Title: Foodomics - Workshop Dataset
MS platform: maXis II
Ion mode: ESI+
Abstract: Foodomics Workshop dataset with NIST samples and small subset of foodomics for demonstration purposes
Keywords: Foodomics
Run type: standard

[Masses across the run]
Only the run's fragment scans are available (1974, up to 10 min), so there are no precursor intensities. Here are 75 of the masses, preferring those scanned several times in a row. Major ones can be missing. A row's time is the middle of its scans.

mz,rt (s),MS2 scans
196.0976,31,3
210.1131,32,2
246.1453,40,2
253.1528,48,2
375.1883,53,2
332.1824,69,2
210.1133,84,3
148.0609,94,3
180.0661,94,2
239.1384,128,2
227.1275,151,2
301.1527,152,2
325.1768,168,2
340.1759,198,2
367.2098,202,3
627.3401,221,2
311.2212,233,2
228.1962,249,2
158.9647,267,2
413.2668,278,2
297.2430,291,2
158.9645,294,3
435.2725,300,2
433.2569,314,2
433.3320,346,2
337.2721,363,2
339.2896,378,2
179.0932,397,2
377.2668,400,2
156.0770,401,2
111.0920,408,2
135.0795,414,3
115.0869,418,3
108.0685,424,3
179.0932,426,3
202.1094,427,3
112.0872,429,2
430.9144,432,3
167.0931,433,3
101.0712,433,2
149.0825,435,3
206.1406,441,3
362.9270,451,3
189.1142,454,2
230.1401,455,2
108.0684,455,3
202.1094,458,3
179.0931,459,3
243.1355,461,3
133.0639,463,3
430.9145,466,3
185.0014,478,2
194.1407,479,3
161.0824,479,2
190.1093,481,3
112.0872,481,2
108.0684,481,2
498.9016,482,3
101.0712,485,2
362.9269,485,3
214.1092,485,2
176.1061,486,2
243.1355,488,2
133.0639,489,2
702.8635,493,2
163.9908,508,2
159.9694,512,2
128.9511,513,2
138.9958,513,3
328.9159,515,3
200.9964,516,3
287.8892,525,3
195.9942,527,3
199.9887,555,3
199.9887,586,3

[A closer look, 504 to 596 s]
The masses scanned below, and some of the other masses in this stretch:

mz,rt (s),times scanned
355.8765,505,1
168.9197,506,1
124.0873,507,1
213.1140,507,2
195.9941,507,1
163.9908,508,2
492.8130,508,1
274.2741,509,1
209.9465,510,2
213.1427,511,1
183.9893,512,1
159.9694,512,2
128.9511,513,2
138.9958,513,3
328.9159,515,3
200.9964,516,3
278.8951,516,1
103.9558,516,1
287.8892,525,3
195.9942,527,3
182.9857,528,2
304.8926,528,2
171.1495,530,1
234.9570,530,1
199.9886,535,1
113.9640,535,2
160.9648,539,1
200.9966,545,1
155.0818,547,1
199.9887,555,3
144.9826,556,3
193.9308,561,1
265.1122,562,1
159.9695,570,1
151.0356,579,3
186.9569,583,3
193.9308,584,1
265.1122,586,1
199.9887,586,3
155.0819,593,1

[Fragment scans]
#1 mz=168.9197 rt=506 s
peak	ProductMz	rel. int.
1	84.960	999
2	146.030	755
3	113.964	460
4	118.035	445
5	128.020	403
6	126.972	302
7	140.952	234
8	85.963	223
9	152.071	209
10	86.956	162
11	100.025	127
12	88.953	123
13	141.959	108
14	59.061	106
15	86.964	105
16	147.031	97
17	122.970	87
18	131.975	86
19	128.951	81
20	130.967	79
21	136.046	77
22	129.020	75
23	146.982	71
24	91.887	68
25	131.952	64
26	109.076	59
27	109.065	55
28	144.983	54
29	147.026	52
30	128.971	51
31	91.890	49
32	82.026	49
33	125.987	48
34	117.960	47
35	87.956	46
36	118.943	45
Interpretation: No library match. No formula scored well. Neutral losses: HPO3 to 88.953.

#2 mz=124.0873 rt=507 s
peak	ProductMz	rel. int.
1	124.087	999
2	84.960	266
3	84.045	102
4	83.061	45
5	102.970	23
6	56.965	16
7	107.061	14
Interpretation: Best ion formula, uncertain: C6H10N3+. The call may need more than this one scan.

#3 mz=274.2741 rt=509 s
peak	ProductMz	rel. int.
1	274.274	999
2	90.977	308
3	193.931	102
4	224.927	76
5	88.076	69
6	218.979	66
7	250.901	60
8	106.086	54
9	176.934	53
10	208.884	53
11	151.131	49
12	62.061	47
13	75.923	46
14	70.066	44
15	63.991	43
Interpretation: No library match. No formula scored well. Fragments with one fitting formula: 106.086 C4H12NO2+, 88.076 C4H10NO+, 70.066 C4H8N+, 62.061 C2H8NO+.

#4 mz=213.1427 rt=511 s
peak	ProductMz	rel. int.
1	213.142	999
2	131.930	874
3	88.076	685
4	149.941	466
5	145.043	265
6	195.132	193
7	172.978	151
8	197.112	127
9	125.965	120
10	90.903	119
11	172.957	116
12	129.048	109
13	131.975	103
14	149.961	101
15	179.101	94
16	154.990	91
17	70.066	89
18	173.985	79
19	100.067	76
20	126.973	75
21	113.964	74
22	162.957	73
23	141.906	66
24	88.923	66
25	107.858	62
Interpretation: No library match. No formula scored well. Neutral losses: H2O to 195.132. Fragments with one fitting formula: 70.066 C4H8N+.

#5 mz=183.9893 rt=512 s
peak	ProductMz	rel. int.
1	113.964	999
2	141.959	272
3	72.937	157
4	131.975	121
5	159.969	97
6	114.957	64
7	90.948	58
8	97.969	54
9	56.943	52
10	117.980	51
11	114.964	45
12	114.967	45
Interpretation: Likely inorganic or metal-containing ion. (p = 0.80)

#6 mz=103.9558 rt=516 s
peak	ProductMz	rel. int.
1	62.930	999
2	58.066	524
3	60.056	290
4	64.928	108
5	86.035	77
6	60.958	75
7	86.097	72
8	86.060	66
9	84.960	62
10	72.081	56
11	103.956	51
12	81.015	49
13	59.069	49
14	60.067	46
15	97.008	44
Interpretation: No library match. No formula scored well.

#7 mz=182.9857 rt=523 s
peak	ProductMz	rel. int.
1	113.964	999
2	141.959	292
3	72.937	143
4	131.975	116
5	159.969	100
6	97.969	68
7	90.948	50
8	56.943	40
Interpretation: Likely inorganic or metal-containing ion. (p = 0.80)

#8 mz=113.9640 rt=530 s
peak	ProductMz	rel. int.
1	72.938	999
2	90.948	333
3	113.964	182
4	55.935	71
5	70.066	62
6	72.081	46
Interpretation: Probably not a sample metabolite as such: iron adduct ion, FeC2H4NO+. (p = 0.97)

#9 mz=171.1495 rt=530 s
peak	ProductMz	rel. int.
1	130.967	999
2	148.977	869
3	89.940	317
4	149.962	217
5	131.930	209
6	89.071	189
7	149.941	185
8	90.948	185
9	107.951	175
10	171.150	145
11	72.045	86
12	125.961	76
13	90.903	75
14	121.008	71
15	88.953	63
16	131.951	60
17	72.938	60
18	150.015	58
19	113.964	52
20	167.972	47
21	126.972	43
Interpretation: Peaks explained: 89.071 C3H9N2O+, 72.045 C3H6NO+. Best ion formula, uncertain: C9H19N2O+. Some main peaks are unassigned, so the spectrum may be mixed.

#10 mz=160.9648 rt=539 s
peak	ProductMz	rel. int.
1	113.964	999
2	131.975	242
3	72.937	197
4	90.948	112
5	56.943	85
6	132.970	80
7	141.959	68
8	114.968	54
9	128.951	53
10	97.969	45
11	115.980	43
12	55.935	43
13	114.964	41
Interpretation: Likely inorganic or metal-containing ion. (p = 0.80)

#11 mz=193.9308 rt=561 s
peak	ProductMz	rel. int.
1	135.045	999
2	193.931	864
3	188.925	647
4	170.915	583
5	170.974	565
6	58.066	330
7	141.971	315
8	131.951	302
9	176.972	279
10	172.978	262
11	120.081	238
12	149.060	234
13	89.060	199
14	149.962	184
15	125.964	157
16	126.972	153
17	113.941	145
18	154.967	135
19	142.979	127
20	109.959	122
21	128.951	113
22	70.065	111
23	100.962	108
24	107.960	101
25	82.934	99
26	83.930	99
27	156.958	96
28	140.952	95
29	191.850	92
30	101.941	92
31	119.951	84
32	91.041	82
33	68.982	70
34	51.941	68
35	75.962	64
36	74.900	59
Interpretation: Likely inorganic or metal-containing ion. (p = 0.80)

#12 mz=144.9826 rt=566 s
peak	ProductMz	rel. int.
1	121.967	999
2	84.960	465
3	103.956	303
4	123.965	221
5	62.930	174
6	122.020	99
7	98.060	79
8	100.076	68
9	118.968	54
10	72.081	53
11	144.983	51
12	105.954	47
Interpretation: Likely inorganic or metal-containing ion. (p = 0.80)

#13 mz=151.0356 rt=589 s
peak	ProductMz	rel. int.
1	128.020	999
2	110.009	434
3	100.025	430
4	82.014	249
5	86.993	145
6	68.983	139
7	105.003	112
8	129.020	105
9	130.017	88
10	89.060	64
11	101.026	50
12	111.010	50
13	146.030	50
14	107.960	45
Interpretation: Probably not a sample metabolite as such: magnesium adduct ion, MgC5H7N2O2+. (p = 0.79)

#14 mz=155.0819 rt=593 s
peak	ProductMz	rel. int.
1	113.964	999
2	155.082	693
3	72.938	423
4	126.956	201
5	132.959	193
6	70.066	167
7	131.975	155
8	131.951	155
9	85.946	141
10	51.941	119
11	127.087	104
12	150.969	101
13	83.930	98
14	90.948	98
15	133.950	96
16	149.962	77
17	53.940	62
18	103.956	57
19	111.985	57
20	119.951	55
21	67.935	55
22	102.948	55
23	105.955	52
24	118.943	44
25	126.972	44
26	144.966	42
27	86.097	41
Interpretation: Assigned product ions: 127.087 C6H11N2O+, 70.066 C4H8N+. Ion C7H11N2O2+, likely [M+H]+ of C7H10N2O2; structure open. Some main peaks are unassigned, so the spectrum may be mixed.

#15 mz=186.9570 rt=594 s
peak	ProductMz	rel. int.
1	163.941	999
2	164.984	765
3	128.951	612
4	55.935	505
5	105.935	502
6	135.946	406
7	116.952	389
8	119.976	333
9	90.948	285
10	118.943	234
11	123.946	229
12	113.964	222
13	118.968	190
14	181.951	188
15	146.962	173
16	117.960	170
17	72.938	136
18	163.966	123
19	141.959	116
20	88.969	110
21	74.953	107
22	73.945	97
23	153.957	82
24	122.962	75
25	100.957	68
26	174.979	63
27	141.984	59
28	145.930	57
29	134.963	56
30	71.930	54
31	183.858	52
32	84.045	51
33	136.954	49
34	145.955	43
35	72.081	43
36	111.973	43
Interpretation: Likely inorganic or metal-containing ion. (p = 0.80)

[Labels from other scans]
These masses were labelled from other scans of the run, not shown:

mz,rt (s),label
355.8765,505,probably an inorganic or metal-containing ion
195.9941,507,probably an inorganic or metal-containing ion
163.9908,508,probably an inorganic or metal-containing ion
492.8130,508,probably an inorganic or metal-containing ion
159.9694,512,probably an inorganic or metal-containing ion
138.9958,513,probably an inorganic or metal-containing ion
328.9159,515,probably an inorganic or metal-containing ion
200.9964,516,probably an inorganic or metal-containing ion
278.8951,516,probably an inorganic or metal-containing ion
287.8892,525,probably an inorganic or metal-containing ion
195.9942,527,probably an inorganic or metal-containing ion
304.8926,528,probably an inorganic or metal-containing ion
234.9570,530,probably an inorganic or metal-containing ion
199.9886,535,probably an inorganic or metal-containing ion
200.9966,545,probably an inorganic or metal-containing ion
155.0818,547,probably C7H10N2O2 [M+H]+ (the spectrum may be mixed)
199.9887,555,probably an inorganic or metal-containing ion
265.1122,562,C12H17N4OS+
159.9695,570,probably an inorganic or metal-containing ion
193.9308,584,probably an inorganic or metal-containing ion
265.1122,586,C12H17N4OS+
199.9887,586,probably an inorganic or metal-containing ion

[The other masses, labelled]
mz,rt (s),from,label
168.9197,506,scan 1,no label
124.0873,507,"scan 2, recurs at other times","tentatively C6H10N3+ (perhaps background, or a peak's tail)"
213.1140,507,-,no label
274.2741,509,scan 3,no label
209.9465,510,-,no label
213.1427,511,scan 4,no label
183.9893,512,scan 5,probably an inorganic or metal-containing ion
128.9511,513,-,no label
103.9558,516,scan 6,no label
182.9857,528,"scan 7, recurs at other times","probably an inorganic or metal-containing ion (perhaps background, or a peak's tail)"
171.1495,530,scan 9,tentatively C9H19N2O+ (the spectrum may be mixed)
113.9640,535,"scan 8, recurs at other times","probably an iron adduct ion (perhaps background, or a peak's tail)"
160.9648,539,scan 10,probably an inorganic or metal-containing ion
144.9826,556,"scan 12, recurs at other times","probably an inorganic or metal-containing ion (perhaps background, or a peak's tail)"
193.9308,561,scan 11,probably an inorganic or metal-containing ion
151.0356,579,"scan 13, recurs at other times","probably a magnesium adduct ion (perhaps background, or a peak's tail)"
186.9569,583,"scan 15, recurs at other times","probably an inorganic or metal-containing ion (perhaps background, or a peak's tail)"
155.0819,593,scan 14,probably C7H10N2O2 [M+H]+ (the spectrum may be mixed)